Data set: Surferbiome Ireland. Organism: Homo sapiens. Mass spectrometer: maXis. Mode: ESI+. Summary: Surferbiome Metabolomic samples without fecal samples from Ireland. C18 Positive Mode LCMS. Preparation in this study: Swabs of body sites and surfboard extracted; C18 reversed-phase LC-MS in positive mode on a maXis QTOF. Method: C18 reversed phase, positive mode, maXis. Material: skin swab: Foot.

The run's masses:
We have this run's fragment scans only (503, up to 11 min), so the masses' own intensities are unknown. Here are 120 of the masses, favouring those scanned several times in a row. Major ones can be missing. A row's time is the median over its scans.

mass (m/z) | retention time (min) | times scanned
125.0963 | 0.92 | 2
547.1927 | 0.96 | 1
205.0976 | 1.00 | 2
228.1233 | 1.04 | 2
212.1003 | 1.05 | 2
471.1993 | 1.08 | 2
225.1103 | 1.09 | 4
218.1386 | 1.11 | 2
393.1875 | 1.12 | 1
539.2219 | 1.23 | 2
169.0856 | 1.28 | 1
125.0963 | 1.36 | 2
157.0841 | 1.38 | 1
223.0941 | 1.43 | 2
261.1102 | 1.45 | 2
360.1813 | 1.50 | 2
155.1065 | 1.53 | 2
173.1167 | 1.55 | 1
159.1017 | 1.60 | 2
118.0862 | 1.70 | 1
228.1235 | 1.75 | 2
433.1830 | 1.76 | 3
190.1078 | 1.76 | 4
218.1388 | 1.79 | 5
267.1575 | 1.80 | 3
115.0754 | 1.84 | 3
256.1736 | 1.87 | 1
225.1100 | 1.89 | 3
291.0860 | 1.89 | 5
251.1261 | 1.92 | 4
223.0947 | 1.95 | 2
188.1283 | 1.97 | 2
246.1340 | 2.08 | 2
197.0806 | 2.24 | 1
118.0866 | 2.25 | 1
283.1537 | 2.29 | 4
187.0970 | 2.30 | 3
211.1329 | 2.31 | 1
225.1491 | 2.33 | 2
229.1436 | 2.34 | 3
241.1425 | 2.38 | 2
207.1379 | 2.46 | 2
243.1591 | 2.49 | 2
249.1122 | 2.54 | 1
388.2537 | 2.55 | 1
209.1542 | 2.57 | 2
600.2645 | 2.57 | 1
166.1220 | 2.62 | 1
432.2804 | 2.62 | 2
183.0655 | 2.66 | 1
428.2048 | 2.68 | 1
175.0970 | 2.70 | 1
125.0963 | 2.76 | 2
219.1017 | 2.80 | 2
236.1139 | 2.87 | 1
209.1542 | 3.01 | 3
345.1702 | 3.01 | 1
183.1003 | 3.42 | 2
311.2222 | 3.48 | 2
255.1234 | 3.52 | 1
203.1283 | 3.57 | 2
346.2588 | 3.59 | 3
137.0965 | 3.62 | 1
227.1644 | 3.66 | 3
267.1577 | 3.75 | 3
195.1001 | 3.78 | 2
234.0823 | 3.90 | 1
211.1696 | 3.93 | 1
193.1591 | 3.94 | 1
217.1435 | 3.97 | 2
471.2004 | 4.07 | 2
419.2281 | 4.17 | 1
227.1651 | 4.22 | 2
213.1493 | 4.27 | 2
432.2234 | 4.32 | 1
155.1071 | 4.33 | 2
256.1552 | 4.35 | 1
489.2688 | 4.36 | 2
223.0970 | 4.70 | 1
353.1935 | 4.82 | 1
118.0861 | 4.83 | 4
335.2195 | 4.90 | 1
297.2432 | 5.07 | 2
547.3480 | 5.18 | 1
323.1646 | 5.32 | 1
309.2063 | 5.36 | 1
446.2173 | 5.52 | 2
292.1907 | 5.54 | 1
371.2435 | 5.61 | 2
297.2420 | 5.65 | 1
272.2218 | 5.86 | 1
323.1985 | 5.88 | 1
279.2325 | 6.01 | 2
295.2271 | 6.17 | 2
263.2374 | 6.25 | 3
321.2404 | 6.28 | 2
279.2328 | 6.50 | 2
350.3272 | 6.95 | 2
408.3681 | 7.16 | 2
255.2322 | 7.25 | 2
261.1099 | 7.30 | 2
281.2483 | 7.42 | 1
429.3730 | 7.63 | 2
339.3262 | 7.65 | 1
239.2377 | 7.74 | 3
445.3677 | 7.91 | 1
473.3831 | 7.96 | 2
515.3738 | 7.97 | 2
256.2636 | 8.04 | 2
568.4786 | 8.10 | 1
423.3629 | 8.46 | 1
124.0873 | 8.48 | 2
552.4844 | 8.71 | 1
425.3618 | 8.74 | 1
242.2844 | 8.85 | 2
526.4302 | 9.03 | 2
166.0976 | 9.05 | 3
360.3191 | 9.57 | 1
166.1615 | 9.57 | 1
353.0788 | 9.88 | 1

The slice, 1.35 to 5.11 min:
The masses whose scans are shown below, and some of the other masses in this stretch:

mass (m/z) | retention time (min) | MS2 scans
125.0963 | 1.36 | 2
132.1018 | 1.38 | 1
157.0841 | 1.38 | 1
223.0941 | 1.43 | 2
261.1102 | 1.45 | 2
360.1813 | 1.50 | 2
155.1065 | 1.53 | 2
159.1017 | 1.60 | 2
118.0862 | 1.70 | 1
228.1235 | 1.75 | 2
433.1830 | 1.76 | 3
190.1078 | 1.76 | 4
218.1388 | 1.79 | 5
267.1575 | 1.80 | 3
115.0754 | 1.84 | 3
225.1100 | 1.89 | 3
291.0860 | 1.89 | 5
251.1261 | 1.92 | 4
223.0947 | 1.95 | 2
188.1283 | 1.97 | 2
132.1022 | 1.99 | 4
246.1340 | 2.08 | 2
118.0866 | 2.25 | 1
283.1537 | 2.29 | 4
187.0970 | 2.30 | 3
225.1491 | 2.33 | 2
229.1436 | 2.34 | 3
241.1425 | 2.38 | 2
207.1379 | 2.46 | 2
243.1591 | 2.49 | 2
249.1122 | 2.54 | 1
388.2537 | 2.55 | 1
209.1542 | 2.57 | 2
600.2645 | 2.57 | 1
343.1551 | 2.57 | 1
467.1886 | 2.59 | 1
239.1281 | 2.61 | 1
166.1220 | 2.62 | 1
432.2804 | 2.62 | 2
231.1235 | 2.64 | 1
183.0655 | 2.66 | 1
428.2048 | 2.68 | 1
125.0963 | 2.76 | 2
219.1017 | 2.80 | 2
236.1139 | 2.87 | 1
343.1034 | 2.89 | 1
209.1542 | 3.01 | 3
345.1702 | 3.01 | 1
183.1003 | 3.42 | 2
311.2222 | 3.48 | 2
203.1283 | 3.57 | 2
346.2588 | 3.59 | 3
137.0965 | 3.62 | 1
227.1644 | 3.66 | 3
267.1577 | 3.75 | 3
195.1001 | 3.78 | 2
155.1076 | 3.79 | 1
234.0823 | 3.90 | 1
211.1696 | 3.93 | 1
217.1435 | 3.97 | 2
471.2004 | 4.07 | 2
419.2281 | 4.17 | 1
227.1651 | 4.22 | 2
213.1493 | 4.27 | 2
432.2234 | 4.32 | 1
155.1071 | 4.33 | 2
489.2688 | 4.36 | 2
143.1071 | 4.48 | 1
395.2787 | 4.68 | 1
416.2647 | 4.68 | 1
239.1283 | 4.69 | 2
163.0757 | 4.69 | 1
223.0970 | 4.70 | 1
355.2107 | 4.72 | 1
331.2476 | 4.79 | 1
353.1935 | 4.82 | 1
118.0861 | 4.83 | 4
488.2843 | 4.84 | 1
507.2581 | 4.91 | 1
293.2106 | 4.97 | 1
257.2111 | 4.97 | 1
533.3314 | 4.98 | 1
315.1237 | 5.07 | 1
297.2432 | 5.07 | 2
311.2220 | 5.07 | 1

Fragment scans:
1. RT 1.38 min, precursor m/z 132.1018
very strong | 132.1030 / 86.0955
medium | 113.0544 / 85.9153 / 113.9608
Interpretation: Ion C6H14NO2+, likely [M+H]+ of C6H13NO2; structure open. Likely class: Carboxylic acids and derivatives.
Chance of each structure for C6H13NO2 [M+H]+: 26% Isoleucine, CCC(C)C(N)C(=O)O; 4% Leucine, CC(C)CC(N)C(=O)O; 70% something else
Annotated peaks: 132.1030: C6H14NO2+ precursor; 86.0955: C5H12N+ loss of CH2O2

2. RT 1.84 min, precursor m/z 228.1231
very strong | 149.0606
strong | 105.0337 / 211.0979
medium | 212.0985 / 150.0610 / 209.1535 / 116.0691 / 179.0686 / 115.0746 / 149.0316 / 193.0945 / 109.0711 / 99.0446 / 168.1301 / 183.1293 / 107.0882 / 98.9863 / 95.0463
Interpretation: Composition C11H18NO4+; not identified further.
Chance of each structure for C11H14O4 [M+NH4]+: 18% 2-(2-Hydroxyethoxy)ethyl benzoate, O=C(OCCOCCO)c1ccccc1; 82% something else
Annotated peaks: 149.0606: C9H9O2+; 115.0746: C6H11O2+; 105.0337: C7H5O+; 99.0446: C5H7O2+

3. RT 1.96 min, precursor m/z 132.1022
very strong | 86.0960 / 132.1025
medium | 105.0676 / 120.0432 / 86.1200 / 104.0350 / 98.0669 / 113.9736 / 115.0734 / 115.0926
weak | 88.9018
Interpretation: Ion C6H14NO2+, likely [M+H]+ of C6H13NO2; structure open. Likely class: Carboxylic acids and derivatives.
Chance of each structure for C6H13NO2 [M+H]+: 13% Isoleucine, CCC(C)C(N)C(=O)O; 5% Leucine, CC(C)CC(N)C(=O)O; 5% (2-amino-3-methylbutan-2-yl) formate, CC(C)C(C)(N)OC=O; 77% something else
Annotated peaks: 132.1025: C6H14NO2+ precursor; 86.0960: C5H12N+ loss of CH2O2

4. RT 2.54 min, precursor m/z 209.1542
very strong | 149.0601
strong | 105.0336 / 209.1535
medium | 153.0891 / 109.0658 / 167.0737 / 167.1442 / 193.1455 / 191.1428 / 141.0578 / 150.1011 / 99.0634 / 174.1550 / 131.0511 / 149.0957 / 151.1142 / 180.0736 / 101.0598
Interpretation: Ion C13H21O2+, likely [M+H]+ of C13H20O2; structure open. Much of the strong signal is not assigned to this ion.

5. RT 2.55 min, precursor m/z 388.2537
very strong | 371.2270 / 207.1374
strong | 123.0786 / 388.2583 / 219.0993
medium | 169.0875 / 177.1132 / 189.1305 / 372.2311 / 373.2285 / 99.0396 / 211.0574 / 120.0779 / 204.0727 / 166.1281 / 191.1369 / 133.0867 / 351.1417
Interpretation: Tentative composition C16H38NO9+. A better scan would help confirm this. Much of the strong signal is not assigned to this ion.

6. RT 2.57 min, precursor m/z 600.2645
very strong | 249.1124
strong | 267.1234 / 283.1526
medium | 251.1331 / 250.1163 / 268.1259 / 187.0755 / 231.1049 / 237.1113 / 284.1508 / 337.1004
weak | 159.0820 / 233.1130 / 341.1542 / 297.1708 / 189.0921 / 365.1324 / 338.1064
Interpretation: Likely Lyoniresinol 9'-glucoside, COc1cc(C2c3c(cc(OC)c(O)c3OC)CC(CO)C2COC2OC(CO)C(O)C(O)C2O)cc(OC)c1O or a close isomer (C28H38O13, [M+NH4]+).
Annotated peaks: 297.1708: C16H25O5+; 284.1508: C14H22NO5+; 283.1526: C15H23O5+; 267.1234: C14H19O5+; 249.1124: C14H17O4+; 237.1113: C13H17O4+; 189.0921: C12H13O2+; 187.0755: C12H11O2+

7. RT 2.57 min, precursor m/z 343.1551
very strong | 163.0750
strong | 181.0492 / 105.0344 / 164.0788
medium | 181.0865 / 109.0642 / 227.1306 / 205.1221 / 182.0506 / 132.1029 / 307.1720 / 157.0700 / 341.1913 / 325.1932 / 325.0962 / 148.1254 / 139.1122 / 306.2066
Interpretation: Ion C20H23O5+, likely [M+H]+ of C20H22O5; structure open.
Chance of each structure for C20H22O5 [M+H]+: 43% Di(propylene glycol) dibenzoate, CC(COCC(C)OC(=O)c1ccccc1)OC(=O)c1ccccc1; 14% 3-(3-benzoyloxypropoxy)propyl benzoate, O=C(OCCCOCCCOC(=O)c1ccccc1)c1ccccc1; 7% 2-(2-benzoyloxypropoxy)propyl benzoate, CC(COC(=O)c1ccccc1)OCC(C)OC(=O)c1ccccc1; 36% something else
Annotated peaks: 205.1221: C13H17O2+; 181.0865: C10H13O3+; 181.0492: C9H9O4+; 163.0750: C10H11O2+; 148.1254: C11H16+•; 139.1122: C9H15O+; 109.0642: C7H9O+; 105.0344: C7H5O+

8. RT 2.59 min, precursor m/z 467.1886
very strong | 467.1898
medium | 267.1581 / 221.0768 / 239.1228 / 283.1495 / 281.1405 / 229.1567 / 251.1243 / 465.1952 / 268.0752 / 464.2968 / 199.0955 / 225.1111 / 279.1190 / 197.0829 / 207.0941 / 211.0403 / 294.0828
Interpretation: Tentative composition C21H32NaO10+. This ion alone may not settle the call.

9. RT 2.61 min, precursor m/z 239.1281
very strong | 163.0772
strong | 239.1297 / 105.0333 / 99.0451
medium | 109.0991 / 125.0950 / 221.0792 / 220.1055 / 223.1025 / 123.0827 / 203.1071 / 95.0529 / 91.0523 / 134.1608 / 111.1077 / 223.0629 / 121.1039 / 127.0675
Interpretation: Tentative composition C13H19O4+. Much of the strong signal is not assigned to this ion.

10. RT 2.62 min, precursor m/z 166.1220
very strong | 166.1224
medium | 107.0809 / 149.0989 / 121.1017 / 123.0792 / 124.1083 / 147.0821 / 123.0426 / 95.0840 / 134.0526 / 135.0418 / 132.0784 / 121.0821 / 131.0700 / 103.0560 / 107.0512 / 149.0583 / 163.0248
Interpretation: Fragments with one fitting formula: 121.1017 C9H13+.

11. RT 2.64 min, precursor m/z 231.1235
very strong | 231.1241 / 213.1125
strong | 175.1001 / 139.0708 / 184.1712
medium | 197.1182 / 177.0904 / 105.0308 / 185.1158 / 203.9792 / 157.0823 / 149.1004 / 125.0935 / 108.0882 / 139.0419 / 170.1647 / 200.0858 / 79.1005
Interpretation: Composition C11H19O5+; not identified further. A better scan would help confirm this. Much of the strong signal is not assigned to this ion.

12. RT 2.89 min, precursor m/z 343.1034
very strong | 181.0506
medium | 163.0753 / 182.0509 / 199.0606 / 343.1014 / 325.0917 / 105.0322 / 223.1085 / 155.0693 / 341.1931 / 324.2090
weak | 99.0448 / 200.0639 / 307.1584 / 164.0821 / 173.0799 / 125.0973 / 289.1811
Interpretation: Composition C15H19O9+; not identified further.
Annotated peaks: 343.1014: C15H19O9+ precursor; 325.0917: C15H17O8+ loss of H2O; 199.0606: C9H11O5+; 181.0506: C9H9O4+; 173.0799: C8H13O4+; 163.0753: C10H11O2+; 155.0693: C8H11O3+; 99.0448: C5H7O2+

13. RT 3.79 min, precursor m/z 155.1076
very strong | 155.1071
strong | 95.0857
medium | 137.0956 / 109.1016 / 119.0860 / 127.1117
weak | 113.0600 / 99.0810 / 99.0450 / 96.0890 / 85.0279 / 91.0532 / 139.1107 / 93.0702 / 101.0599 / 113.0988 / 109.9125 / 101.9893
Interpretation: Ion C9H15O2+, likely [M+H]+ of C9H14O2; structure open.
Chance of each structure for C9H14O2 [M+H]+: 14% 5-pent-1-enyloxolan-2-one, CCCC=CC1CCC(=O)O1; 4% 5-(3-methylbut-1-enyl)oxolan-2-one, CC(C)C=CC1CCC(=O)O1; 82% something else
Annotated peaks: 155.1071: C9H15O2+ precursor; 137.0956: C9H13O+ loss of H2O; 127.1117: C8H15O+ loss of CO; 119.0860: C9H11+ loss of 2 H2O; 113.0600: C6H9O2+ loss of C3H6; 109.1016: C8H13+ loss of CH2O2; 101.0599: C5H9O2+ loss of C4H6; 99.0810: C6H11O+ loss of C3H4O; 99.0450: C5H7O2+ loss of C4H8; 95.0857: C7H11+ loss of C2H4O2; 93.0702: C7H9+ loss of C2H6O2; 91.0532: C7H7+; 85.0279: C4H5O2+ loss of C5H10

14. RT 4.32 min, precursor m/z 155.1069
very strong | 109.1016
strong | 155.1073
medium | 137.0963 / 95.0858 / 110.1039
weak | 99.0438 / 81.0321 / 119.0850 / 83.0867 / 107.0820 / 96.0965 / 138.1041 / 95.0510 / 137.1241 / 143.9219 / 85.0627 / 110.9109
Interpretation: Ion C9H15O2+, likely [M+H]+ of C9H14O2; structure open.
Chance of each structure for C9H14O2 [M+H]+: 43% 2-nonen-4-olide, CCCCCC1C=CC(=O)O1; 5% 2-butan-2-yl-2,3-dihydropyran-6-one, CCC(C)C1CC=CC(=O)O1; 3% 2-butyl-3-methyl-2H-furan-5-one, CCCCC1OC(=O)C=C1C; 49% something else
Annotated peaks: 155.1073: C9H15O2+ precursor; 137.0963: C9H13O+ loss of H2O; 109.1016: C8H13+ loss of CH2O2; 99.0438: C5H7O2+ loss of C4H8; 95.0858: C7H11+ loss of C2H4O2

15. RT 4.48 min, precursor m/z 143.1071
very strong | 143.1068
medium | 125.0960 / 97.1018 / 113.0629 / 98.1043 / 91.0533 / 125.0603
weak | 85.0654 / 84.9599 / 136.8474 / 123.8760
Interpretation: Ion C8H15O2+, likely [M+H]+ of C8H14O2; structure open.
Chance of each structure for C8H14O2 [M+H]+: 27% 3-Hexenyl acetate, CCC=CCCOC(C)=O; 14% CCCC1CCCC(=O)O1; 7% 2,4-dimethyl-5-oxohexanal, CC(=O)C(C)CC(C)C=O; 4% gamma-Octanolactone, CCCCC1CCC(=O)O1; 48% something else
Annotated peaks: 143.1068: C8H15O2+ precursor; 125.0960: C8H13O+ loss of H2O; 97.1018: C7H13+ loss of CH2O2; 91.0533: C7H7+; 85.0654: C5H9O+ loss of C3H6O

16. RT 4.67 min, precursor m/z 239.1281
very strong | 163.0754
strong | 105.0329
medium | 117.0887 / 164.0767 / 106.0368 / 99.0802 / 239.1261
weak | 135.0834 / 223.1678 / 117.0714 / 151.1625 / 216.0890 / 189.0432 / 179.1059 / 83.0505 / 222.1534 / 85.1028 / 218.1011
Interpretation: Ion C13H19O4+, likely [M+H]+ of C13H18O4; structure open. A better scan would help confirm this.
Chance of each structure for C13H18O4 [M+H]+: 35% 1-(2-hydroxypropoxy)propan-2-yl benzoate, CC(O)COCC(C)OC(=O)c1ccccc1; 8% 1-(1-hydroxypropan-2-yloxy)propan-2-yl benzoate, CC(CO)OCC(C)OC(=O)c1ccccc1; 57% something else
Annotated peaks: 239.1261: C13H19O4+ precursor; 163.0754: C10H11O2+ loss of C3H8O2; 105.0329: C7H5O+; 99.0802: C6H11O+

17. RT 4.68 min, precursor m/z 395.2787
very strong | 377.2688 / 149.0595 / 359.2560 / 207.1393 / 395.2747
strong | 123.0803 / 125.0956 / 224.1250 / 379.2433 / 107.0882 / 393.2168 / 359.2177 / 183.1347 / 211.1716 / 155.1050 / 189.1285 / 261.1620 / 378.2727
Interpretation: Precursor loses H2O to 377.2688, 2 H2O to 359.2560. Tentative formulas, best first: C23H39O5+, score 0.90. If C23H39O5+: fragment formulas: 377.2688 C23H37O4+, 359.2560 C23H35O3+, 207.1393 C13H19O2+, 189.1285 C13H17O+, 149.0595 C9H9O2+, 125.0956 C8H13O+, 123.0803 C8H11O+.

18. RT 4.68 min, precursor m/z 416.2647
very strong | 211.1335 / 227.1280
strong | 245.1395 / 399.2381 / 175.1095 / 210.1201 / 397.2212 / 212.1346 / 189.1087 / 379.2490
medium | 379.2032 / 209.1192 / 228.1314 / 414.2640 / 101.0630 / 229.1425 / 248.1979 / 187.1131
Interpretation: Tentative composition C21H38NO7+.

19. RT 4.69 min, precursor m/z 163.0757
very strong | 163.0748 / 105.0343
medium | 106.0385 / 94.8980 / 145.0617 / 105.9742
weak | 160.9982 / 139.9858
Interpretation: Composition C10H11O2+; not identified further.
Chance of each structure for C10H10O2 [M+H]+: 29% Allyl benzoate, C=CCOC(=O)c1ccccc1; 17% Benzoylacetone, CC(=O)CC(=O)c1ccccc1; 54% something else
Annotated peaks: 163.0748: C10H11O2+ precursor; 105.0343: C7H5O+ loss of C3H6O

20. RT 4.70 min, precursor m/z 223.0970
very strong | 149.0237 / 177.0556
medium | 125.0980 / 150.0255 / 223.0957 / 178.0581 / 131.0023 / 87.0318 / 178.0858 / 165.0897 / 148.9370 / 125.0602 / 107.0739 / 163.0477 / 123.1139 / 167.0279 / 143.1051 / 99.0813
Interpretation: Tentatively Diethyl phthalate, CCOC(=O)c1ccccc1C(=O)OCC (C12H14O4, [M+H]+).
Chance of each structure for C12H14O4 [M+H]+: 56% Diethyl phthalate, CCOC(=O)c1ccccc1C(=O)OCC; 3% Monobutyl phthalate, CCCCOC(=O)c1ccccc1C(=O)O; 41% something else
Annotated peaks: 223.0957: C12H15O4+ precursor; 177.0556: C10H9O3+ loss of C2H6O; 149.0237: C8H5O3+ loss of C4H10O; 125.0602: C7H9O2+ loss of C5H6O2; 99.0813: C6H11O+

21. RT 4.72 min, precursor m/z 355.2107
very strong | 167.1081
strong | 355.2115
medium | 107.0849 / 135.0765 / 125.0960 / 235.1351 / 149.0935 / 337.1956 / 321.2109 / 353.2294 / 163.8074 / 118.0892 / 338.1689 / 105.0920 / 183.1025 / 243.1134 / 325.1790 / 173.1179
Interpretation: Tentative composition C19H31O6+. A better scan would help confirm this.

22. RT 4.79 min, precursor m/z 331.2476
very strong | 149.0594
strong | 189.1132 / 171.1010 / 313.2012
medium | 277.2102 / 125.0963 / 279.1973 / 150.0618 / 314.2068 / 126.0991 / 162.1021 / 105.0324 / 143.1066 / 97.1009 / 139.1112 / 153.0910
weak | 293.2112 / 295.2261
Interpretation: Tentatively 9-(9-hydroxynonoxy)-9-oxononanoic acid, O=C(O)CCCCCCCC(=O)OCCCCCCCCCO (C18H34O5, [M+H]+).
Chance of each structure for C18H34O5 [M+H]+: 60% 9-(9-hydroxynonoxy)-9-oxononanoic acid, O=C(O)CCCCCCCC(=O)OCCCCCCCCCO; 40% something else
Annotated peaks: 295.2261: C18H31O3+ loss of 2 H2O; 279.1973: C17H27O3+; 189.1132: C9H17O4+; 171.1010: C9H15O3+; 153.0910: C9H13O2+; 149.0594: C9H9O2+; 143.1066: C8H15O2+; 139.1112: C9H15O+; 125.0963: C8H13O+; 97.1009: C7H13+

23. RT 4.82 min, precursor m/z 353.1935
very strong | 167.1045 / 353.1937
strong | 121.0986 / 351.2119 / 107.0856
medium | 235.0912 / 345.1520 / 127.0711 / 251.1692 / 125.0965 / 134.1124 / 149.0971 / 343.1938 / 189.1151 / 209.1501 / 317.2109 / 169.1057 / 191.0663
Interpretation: Tentative composition C17H30NaO6+. This ion alone may not settle the call.

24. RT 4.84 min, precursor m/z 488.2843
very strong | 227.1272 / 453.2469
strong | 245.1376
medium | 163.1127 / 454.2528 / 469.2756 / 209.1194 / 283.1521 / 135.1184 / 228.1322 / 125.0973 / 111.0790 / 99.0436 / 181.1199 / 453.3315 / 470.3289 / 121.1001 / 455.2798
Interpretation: Precursor loses H2O + NH3 to 453.2469. Fragments with one fitting formula: 163.1127 C11H15O+.

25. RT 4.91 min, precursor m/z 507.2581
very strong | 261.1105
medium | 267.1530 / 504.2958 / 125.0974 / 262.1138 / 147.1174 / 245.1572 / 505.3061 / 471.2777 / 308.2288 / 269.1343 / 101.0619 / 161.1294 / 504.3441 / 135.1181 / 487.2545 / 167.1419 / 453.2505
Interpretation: Fragments with one fitting formula: 147.1174 C11H15+.

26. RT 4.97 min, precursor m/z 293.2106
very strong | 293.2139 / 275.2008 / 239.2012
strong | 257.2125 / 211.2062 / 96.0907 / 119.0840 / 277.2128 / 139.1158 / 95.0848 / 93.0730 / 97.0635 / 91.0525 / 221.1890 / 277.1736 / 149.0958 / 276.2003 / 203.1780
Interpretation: Precursor loses H2O to 275.2008. Tentative formulas, best first: C18H29O3+, score 0.88. If C18H29O3+: assigned product ions: 275.2008 C18H27O2+, 239.2012 C15H27O2+, 221.1890 C15H25O+, 211.2062 C14H27O+, 149.0958 C10H13O+, 95.0848 C7H11+.

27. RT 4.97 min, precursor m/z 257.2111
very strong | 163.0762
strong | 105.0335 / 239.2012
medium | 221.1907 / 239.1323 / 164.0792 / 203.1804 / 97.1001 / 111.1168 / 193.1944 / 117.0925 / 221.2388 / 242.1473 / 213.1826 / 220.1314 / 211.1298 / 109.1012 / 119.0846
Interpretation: Composition C15H29O3+; not identified further. Much of the strong signal is not assigned to this ion.

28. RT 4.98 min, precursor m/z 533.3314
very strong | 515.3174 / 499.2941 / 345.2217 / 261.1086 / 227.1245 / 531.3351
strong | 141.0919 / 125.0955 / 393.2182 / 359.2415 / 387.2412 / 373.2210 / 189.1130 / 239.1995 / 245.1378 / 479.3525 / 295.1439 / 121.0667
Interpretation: Tentative composition C27H49O10+. A better scan would help confirm this. Much of the strong signal is not assigned to this ion.

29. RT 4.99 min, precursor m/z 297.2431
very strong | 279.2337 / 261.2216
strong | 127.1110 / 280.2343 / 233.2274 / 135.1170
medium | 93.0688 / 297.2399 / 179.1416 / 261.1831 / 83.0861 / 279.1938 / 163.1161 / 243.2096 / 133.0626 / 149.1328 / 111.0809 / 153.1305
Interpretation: Composition C18H33O3+; not identified further. A better scan would help confirm this.

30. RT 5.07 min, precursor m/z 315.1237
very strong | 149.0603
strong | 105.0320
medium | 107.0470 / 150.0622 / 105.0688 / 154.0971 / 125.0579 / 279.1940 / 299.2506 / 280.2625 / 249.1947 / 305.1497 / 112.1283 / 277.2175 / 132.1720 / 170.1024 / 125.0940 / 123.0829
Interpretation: Ion C18H19O5+, likely [M+H]+ of C18H18O5; structure open.
Chance of each structure for C18H18O5 [M+H]+: 21% Diethylene glycol dibenzoate, O=C(OCCOCCOC(=O)c1ccccc1)c1ccccc1; 79% something else
Annotated peaks: 149.0603: C9H9O2+; 105.0688: C8H9+

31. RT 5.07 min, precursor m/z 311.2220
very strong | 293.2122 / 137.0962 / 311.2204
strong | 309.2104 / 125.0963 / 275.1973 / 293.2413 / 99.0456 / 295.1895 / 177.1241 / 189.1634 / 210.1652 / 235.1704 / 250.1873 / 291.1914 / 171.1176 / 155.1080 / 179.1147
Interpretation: Composition C18H31O4+; not identified further. Much of the strong signal is not assigned to this ion.

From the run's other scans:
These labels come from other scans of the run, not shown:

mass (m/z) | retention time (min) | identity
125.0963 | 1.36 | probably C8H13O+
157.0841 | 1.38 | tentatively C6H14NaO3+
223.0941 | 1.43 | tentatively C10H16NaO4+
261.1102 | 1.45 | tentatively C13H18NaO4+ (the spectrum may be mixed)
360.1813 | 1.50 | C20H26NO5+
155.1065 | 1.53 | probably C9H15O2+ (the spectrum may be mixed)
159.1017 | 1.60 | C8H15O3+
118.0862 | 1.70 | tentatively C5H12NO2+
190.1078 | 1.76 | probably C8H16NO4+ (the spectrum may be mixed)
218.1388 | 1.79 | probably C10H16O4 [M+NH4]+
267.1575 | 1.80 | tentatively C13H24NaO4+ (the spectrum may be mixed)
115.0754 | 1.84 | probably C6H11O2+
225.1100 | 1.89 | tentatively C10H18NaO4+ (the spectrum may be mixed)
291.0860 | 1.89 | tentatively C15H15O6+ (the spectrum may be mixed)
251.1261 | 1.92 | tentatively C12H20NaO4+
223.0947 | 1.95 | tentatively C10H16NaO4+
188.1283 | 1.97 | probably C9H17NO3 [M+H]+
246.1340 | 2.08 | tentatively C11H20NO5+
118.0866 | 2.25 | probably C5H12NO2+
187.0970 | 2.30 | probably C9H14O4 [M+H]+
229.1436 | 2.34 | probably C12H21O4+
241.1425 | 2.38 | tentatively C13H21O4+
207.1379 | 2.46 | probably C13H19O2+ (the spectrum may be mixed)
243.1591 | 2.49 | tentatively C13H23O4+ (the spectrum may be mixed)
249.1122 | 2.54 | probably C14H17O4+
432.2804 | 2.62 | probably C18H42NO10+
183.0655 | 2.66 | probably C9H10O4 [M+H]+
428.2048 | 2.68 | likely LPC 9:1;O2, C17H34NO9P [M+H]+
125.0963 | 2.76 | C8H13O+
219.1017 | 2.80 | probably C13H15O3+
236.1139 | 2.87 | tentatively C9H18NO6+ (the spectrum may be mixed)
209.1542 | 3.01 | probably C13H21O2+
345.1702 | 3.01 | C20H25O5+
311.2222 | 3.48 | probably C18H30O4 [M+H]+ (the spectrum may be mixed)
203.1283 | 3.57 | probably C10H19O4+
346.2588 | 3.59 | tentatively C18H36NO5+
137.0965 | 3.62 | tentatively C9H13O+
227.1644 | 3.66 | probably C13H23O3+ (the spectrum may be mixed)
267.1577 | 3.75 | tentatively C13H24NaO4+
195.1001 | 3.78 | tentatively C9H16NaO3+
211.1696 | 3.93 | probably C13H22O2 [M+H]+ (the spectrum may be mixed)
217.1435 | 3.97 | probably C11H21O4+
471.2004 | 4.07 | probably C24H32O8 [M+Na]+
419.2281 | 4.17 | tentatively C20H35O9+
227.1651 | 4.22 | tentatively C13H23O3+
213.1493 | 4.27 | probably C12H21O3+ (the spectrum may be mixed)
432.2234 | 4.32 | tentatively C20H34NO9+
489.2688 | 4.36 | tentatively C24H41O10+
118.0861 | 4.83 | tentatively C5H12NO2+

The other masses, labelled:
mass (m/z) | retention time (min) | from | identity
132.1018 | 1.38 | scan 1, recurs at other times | probably C6H13NO2 [M+H]+ (perhaps background, or a peak's tail)
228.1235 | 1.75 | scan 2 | C11H18NO4+
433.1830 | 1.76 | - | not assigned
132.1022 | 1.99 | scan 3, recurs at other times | probably C6H13NO2 [M+H]+ (perhaps background, or a peak's tail)
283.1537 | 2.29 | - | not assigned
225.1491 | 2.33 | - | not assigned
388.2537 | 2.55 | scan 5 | tentatively C16H38NO9+ (the spectrum may be mixed)
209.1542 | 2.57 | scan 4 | probably C13H20O2 [M+H]+ (the spectrum may be mixed)
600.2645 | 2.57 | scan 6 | likely Lyoniresinol 9'-glucoside or an isomer, C28H38O13 [M+NH4]+
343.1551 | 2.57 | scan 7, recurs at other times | probably C20H22O5 [M+H]+ (perhaps background, or a peak's tail)
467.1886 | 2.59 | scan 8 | tentatively C21H32NaO10+
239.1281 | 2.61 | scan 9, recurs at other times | tentatively C13H19O4+ (the spectrum may be mixed) (perhaps background, or a peak's tail)
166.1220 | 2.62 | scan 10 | not assigned
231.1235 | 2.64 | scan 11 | probably C11H19O5+ (the spectrum may be mixed)
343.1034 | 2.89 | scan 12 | C15H19O9+
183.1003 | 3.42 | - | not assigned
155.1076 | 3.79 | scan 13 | probably C9H14O2 [M+H]+
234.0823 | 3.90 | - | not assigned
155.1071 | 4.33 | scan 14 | probably C9H14O2 [M+H]+
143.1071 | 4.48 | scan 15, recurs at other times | probably C8H14O2 [M+H]+ (perhaps background, or a peak's tail)
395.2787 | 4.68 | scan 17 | not assigned
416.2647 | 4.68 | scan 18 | tentatively C21H38NO7+
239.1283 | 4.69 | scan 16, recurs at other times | probably C13H18O4 [M+H]+ (perhaps background, or a peak's tail)
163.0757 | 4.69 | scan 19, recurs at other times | C10H11O2+ (perhaps background, or a peak's tail)
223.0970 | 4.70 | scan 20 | tentatively Diethyl phthalate, C12H14O4 [M+H]+, usually a lab contaminant
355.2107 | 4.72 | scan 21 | tentatively C19H31O6+
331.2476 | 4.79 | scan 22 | tentatively 9-(9-hydroxynonoxy)-9-oxononanoic acid, C18H34O5 [M+H]+
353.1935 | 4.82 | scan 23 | tentatively C17H30NaO6+
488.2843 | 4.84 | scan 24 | not assigned
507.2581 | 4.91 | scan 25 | not assigned
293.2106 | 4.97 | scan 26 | not assigned
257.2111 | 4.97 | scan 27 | probably C15H29O3+ (the spectrum may be mixed)
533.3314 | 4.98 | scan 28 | tentatively C27H49O10+ (the spectrum may be mixed)
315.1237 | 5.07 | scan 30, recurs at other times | probably C18H18O5 [M+H]+ (perhaps background, or a peak's tail)
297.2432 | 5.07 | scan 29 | probably C18H33O3+
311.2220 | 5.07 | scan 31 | probably C18H31O4+ (the spectrum may be mixed)